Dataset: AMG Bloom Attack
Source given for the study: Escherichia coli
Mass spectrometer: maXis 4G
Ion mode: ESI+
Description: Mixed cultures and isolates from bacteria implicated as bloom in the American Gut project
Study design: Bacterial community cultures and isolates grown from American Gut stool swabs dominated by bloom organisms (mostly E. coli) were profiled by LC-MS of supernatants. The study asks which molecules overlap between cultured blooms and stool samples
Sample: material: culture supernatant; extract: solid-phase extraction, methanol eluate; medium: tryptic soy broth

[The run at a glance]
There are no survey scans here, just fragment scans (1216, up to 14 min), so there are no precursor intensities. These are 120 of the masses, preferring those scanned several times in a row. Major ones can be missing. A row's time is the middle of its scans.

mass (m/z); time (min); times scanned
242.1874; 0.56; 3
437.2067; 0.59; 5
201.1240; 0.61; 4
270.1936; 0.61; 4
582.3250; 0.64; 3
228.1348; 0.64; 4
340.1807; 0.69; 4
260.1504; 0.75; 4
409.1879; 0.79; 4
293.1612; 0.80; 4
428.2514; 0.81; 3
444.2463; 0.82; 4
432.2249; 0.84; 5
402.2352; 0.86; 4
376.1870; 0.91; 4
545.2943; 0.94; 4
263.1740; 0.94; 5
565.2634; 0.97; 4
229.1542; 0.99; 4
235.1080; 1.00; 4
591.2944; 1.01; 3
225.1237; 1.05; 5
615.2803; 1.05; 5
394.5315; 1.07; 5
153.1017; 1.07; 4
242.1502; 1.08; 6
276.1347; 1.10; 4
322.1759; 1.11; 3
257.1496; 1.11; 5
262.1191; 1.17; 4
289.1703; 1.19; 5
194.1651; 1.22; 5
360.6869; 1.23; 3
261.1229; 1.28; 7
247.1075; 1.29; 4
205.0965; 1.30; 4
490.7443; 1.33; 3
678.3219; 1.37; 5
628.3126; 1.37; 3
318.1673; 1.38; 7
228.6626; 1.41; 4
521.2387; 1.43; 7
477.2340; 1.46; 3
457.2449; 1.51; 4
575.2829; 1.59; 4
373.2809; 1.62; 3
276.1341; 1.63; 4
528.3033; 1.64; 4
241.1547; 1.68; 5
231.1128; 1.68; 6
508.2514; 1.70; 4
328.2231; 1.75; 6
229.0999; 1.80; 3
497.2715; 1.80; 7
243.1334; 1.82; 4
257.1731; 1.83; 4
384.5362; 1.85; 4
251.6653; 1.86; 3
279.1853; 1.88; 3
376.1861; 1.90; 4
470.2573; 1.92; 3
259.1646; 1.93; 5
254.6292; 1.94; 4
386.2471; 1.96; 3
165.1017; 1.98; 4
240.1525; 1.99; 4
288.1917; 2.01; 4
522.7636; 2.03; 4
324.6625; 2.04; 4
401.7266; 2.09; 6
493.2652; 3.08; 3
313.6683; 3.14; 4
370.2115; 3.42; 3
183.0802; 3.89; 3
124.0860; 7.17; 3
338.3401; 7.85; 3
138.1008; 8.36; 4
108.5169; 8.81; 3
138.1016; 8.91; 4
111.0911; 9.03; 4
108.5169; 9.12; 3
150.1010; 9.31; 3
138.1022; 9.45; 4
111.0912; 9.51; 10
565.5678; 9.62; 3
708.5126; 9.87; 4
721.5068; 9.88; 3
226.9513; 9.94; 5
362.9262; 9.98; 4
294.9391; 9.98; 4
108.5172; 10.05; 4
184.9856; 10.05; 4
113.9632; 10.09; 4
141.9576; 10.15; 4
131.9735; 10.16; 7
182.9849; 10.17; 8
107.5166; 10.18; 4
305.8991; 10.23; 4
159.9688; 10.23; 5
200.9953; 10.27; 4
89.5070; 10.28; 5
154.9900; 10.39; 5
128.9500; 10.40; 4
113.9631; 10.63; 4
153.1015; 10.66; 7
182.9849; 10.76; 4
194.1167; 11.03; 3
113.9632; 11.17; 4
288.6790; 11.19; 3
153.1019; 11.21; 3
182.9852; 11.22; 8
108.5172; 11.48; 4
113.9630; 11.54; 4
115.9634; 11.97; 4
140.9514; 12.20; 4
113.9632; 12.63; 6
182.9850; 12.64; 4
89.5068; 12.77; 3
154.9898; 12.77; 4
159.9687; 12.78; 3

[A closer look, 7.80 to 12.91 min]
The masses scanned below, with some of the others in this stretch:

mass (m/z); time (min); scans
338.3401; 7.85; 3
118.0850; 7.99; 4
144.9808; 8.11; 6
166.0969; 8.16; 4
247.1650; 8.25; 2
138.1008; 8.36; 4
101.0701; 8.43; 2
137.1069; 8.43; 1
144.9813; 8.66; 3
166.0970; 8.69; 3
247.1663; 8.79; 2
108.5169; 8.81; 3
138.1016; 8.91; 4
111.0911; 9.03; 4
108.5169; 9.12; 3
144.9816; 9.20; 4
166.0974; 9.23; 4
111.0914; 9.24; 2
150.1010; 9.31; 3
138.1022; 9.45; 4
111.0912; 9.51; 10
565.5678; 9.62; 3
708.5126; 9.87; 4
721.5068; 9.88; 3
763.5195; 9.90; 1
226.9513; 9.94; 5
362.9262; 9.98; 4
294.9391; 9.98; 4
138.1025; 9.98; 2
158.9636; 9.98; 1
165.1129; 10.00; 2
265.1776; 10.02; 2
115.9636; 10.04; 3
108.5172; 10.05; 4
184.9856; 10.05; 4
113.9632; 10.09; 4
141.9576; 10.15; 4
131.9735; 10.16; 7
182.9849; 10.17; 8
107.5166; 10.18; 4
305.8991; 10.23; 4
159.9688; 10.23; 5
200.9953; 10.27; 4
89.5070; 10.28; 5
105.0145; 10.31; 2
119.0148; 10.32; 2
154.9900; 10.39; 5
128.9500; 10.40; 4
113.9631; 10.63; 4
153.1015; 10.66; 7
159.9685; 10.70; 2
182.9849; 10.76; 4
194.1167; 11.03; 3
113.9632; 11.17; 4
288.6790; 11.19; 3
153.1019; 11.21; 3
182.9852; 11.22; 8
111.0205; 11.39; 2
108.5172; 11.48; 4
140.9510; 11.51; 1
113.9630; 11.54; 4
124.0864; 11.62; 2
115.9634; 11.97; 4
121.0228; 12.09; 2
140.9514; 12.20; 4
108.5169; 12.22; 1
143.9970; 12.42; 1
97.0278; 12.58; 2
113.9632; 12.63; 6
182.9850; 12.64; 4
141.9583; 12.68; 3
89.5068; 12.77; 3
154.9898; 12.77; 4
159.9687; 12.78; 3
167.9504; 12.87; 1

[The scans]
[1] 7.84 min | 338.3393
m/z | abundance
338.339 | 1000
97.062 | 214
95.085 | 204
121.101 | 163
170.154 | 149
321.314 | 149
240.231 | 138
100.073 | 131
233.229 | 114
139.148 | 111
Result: Composition C22H44NO+; not identified further. This scan alone may not settle the call.

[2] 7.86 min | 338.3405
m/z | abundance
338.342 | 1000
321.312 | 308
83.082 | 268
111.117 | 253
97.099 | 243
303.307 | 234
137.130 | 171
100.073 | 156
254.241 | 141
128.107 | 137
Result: Likely formula C22H43NO ([M+H]+, ion C22H44NO+).

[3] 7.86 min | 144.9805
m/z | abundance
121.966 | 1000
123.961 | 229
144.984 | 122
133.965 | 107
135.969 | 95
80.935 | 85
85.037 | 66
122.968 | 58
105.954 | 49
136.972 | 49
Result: Tentative composition C2H7ClO3P+. This scan alone may not settle the call. Much of the strong signal is not assigned to this ion.

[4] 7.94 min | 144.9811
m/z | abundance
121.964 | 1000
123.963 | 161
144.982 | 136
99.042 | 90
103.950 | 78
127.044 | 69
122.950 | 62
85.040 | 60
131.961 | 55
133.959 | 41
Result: Likely inorganic or metal-containing ion. Confidence 0.80.

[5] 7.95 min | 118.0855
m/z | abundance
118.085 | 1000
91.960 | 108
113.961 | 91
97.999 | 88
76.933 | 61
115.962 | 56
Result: Tentative composition C5H12NO2+.

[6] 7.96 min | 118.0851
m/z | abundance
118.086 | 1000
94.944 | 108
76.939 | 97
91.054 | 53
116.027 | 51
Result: Composition C5H12NO2+; not identified further. This scan alone may not settle the call.

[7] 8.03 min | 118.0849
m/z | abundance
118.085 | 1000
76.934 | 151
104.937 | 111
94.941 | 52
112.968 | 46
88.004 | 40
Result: Tentative composition C5H12NO2+. This scan alone may not settle the call.

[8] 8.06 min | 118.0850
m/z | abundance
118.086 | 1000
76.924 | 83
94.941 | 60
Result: Tentative composition C5H12NO2+. This scan alone may not settle the call.

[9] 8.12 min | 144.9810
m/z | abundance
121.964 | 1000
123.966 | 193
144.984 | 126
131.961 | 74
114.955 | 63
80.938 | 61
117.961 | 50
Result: Likely inorganic or metal-containing ion. Confidence 0.80.

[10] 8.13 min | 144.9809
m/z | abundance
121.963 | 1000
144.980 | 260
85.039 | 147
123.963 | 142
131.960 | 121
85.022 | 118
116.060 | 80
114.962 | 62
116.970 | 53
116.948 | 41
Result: Likely inorganic or metal-containing ion. Confidence 0.80.

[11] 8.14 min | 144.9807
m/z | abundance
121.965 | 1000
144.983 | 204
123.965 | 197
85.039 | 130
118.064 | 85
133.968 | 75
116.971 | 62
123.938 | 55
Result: Likely inorganic or metal-containing ion. Confidence 0.80.

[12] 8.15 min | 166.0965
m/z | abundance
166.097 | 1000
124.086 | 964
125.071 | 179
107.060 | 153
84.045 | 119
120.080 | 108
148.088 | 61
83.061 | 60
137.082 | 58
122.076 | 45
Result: Likely formula C8H11N3O ([M+H]+, ion C8H12N3O+). Confidence 0.86.
Candidates for C8H11N3O [M+H]+, with the chance of each: CC(=O)Nc1ccc(C)c(N)n1 (in silico): 8%; CC(=O)Nc1cc(C)cc(N)n1 (in silico): 4%; CC(=O)Nc1nc(N)ccc1C (in silico): 3%; something else: 85%
Fragment ions: 83.061 = C4H7N2+ (C4H5NO lost); 84.045 = C4H6NO+ (C4H6N2 lost); 107.060 = C6H7N2+ (C2H5NO lost); 124.086 = C6H10N3+ (C2H2O lost); 125.071 = C6H9N2O+ (C2H3N lost); 148.088 = C8H10N3+ (H2O lost); 166.097 = precursor

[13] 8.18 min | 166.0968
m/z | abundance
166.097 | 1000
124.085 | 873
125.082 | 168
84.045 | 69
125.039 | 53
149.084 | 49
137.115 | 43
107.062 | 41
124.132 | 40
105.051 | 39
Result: Likely formula C8H11N3O ([M+H]+, ion C8H12N3O+). Confidence 0.86.
Candidates for C8H11N3O [M+H]+, with the chance of each: N-(2,5-dimethylpyrimidin-4-yl)acetamide, CC(=O)Nc1nc(C)ncc1C (in silico): 9%; CC(=O)Nc1cnc(C)nc1C (in silico): 4%; CC(=O)Nc1nc(C)cnc1C (in silico): 4%; something else: 83%
Fragment ions: 84.045 = C4H6NO+ (C4H6N2 lost); 124.085 = C6H10N3+ (C2H2O lost); 166.097 = precursor

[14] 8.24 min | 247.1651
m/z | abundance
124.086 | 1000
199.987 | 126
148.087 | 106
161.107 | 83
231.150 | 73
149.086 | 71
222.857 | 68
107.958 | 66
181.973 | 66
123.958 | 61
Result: Composition C12H19N6+; not identified further. This scan alone may not settle the call. Confidence 0.91.
Fragment ions: 124.086 = C6H10N3+; 148.087 = C8H10N3+ (C4H9N3 lost); 161.107 = C10H13N2+ (C2H6N4 lost)

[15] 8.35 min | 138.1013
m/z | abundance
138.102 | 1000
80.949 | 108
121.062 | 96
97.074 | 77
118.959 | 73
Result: Tentative composition C7H12N3+. This scan alone may not settle the call.

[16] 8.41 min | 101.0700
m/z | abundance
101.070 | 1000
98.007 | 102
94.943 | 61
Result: Tentative composition C4H9N2O+. This scan alone may not settle the call.

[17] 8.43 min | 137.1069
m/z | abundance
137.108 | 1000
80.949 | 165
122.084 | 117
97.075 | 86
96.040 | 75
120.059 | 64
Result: Likely formula C8H12N2 ([M+H]+, ion C8H13N2+).

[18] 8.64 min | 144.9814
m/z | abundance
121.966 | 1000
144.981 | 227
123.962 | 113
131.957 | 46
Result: Likely inorganic or metal-containing ion. This scan alone may not settle the call. Confidence 0.78.

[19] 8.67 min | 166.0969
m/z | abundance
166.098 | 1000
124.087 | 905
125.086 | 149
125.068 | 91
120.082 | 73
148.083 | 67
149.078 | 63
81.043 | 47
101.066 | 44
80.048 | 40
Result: Likely formula C8H11N3O ([M+H]+, ion C8H12N3O+). This scan alone may not settle the call. Confidence 0.84.
Candidates for C8H11N3O [M+H]+, with the chance of each: N-(4,6-dimethylpyrimidin-2-yl)acetamide, CC(=O)Nc1nc(C)cc(C)n1: 15%; something else: 85%
Fragment ions: 80.048 = C5H6N+ (C3H6N2O lost); 124.087 = C6H10N3+ (C2H2O lost); 166.098 = precursor

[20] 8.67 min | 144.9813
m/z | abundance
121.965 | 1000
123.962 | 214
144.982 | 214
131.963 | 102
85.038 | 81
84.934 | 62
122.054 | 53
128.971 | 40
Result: Likely inorganic or metal-containing ion. Confidence 0.80.

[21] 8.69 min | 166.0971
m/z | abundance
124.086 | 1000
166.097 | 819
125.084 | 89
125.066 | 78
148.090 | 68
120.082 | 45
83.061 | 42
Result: Likely formula C8H11N3O ([M+H]+, ion C8H12N3O+). This scan alone may not settle the call. Confidence 0.88.
Candidates for C8H11N3O [M+H]+, with the chance of each: N-(2,5-dimethylpyrimidin-4-yl)acetamide, CC(=O)Nc1nc(C)ncc1C (in silico): 6%; N-(2,6-dimethylpyrimidin-4-yl)acetamide, CC(=O)Nc1cc(C)nc(C)n1 (in silico): 5%; N-(4,6-dimethylpyrimidin-2-yl)acetamide, CC(=O)Nc1nc(C)cc(C)n1: 5%; something else: 84%
Fragment ions: 83.061 = C4H7N2+ (C4H5NO lost); 124.086 = C6H10N3+ (C2H2O lost); 166.097 = precursor

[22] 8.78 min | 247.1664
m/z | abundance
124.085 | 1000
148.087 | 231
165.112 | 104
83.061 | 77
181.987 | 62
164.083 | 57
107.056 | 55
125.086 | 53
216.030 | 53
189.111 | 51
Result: Tentative composition C12H19N6+. This scan alone may not settle the call. Confidence 0.90.
Fragment ions: 83.061 = C4H7N2+; 124.085 = C6H10N3+; 148.087 = C8H10N3+ (C4H9N3 lost); 165.112 = C8H13N4+ (C4H6N2 lost)

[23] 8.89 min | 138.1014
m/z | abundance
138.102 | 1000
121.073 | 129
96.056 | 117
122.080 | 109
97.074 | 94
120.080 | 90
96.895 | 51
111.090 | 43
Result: Tentative composition C7H12N3+. This scan alone may not settle the call.

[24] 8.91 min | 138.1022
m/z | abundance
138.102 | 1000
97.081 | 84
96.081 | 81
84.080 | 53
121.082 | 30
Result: Likely formula C7H11N3 ([M+H]+, ion C7H12N3+). Confidence 0.89.
Candidates for C7H11N3 [M+H]+, with the chance of each: 6-(2-methylpropyl)-1,2,4-triazacyclohexa-2,3,5-triene, CC(C)CC1=CN=C=NN1: 14%; 4,5,6,7-tetrahydro-3aH-indazol-3-amine, NC1=NN=C2CCCCC12: 7%; piperidin-1-ylmethylidenecyanamide, N#CN=CN1CCCCC1: 5%; something else: 74%
Fragment ions: 84.080 = C5H10N+ (C2H2N2 lost); 96.081 = C6H10N+ (CH2N2 lost); 138.102 = precursor

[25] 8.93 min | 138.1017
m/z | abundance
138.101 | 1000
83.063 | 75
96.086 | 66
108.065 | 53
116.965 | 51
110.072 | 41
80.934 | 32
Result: Tentative composition C7H12N3+. This scan alone may not settle the call.

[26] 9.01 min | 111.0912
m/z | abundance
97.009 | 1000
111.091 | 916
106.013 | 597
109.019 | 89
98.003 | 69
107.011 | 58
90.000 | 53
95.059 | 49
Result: Tentative composition C6H11N2+. This scan alone may not settle the call. Much of the strong signal is not assigned to this ion.

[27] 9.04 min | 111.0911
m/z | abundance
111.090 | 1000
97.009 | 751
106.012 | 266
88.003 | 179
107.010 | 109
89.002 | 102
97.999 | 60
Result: Tentative composition C6H11N2+. This scan alone may not settle the call.

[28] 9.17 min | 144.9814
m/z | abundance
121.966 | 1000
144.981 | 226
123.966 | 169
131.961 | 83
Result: Likely inorganic or metal-containing ion. This scan alone may not settle the call. Confidence 0.78.

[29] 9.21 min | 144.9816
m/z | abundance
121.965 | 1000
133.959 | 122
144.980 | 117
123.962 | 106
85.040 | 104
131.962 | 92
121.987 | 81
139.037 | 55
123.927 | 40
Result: Likely inorganic or metal-containing ion. Confidence 0.80.

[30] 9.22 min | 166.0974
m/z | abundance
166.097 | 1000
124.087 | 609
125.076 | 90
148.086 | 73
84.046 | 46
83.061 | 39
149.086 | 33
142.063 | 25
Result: Likely formula C8H11N3O ([M+H]+, ion C8H12N3O+). Confidence 0.88.
Candidates for C8H11N3O [M+H]+, with the chance of each: CC(=O)Nc1ccc(C)c(N)n1 (in silico): 8%; CC(=O)Nc1cc(C)cc(N)n1 (in silico): 4%; CC(=O)Nc1nc(N)ccc1C (in silico): 3%; something else: 85%
Fragment ions: 83.061 = C4H7N2+ (C4H5NO lost); 84.046 = C4H6NO+ (C4H6N2 lost); 124.087 = C6H10N3+ (C2H2O lost); 148.086 = C8H10N3+ (H2O lost); 166.097 = precursor

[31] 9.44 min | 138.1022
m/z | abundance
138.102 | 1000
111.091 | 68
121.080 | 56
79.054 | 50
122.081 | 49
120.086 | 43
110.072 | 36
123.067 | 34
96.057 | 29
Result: Likely formula C7H11N3 ([M+H]+, ion C7H12N3+). Confidence 0.90.
Candidates for C7H11N3 [M+H]+, with the chance of each: 2,4,6-triaminotoluene, Cc1c(N)cc(N)cc1N: 46%; 4,5,6,7-tetrahydroindazol-2-amine, Nn1cc2c(n1)CCCC2: 3%; something else: 51%
Fragment ions: 79.054 = C6H7+ (CH5N3 lost); 96.057 = C4H6N3+ (C3H6 lost); 110.072 = C5H8N3+ (C2H4 lost); 111.091 = C6H11N2+ (HCN lost); 138.102 = precursor

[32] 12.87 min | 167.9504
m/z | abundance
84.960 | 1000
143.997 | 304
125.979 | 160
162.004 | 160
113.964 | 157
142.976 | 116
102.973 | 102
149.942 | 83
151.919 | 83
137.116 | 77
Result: Likely inorganic or metal-containing ion. This scan alone may not settle the call. Confidence 0.78.

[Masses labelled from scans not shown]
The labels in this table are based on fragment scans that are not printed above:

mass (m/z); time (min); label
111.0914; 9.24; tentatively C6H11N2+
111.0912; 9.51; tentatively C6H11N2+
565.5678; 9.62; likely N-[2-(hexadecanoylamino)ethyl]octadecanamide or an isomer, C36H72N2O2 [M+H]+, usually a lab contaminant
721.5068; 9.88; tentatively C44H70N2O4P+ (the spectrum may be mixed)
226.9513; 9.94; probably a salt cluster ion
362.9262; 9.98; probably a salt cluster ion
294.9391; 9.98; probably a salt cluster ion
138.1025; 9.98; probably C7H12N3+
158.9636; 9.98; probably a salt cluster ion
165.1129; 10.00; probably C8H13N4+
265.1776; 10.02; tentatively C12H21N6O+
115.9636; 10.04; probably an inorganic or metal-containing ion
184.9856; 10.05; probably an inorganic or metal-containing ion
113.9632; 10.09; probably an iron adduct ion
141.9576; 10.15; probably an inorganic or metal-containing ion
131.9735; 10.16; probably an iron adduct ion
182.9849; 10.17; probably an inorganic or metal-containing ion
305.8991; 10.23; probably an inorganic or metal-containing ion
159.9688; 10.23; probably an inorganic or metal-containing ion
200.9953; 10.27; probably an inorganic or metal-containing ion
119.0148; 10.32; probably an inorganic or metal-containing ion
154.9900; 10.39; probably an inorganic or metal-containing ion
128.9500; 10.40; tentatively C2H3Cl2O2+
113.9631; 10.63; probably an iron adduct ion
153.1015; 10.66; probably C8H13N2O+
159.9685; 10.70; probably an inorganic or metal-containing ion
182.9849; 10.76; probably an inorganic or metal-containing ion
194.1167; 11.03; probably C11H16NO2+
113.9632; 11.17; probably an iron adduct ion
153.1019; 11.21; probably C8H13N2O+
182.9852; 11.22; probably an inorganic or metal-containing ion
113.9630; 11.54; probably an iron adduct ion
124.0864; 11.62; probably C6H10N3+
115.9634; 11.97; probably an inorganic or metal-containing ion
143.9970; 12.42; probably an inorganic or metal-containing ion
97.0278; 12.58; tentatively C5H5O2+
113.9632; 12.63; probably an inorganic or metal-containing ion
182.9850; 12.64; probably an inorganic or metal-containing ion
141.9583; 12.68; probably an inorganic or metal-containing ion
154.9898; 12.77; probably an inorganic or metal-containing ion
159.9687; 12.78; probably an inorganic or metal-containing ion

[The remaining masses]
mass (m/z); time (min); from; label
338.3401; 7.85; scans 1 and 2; probably C22H43NO [M+H]+
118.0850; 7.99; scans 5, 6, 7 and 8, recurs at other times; tentatively C5H12NO2+ (perhaps background, or a peak's tail)
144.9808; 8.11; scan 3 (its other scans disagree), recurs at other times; tentatively C2H7ClO3P+ (the spectrum may be mixed) (perhaps background, or a peak's tail)
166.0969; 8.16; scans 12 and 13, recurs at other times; probably C8H11N3O [M+H]+ (perhaps background, or a peak's tail)
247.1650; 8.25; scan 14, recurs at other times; probably C12H19N6+ (perhaps background, or a peak's tail)
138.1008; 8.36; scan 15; tentatively C7H12N3+
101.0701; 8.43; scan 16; tentatively C4H9N2O+
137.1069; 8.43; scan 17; probably C8H12N2 [M+H]+
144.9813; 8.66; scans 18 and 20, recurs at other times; probably an inorganic or metal-containing ion (perhaps background, or a peak's tail)
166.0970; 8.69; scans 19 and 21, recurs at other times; probably C8H11N3O [M+H]+ (perhaps background, or a peak's tail)
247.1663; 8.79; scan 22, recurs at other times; tentatively C12H19N6+ (perhaps background, or a peak's tail)
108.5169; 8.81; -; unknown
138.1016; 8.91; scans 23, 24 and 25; probably C7H11N3 [M+H]+
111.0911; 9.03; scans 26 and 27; tentatively C6H11N2+ (the spectrum may be mixed)
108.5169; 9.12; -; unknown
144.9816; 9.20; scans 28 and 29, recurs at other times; probably an inorganic or metal-containing ion (perhaps background, or a peak's tail)
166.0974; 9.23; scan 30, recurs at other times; probably C8H11N3O [M+H]+ (perhaps background, or a peak's tail)
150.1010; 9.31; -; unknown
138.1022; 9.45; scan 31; probably C7H11N3 [M+H]+
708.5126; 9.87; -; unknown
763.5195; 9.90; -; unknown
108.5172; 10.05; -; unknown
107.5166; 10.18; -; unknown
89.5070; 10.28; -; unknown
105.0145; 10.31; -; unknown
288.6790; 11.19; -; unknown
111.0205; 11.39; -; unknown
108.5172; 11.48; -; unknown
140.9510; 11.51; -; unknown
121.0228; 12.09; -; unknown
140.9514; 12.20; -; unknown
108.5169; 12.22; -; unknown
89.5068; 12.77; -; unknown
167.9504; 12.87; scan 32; probably an inorganic or metal-containing ion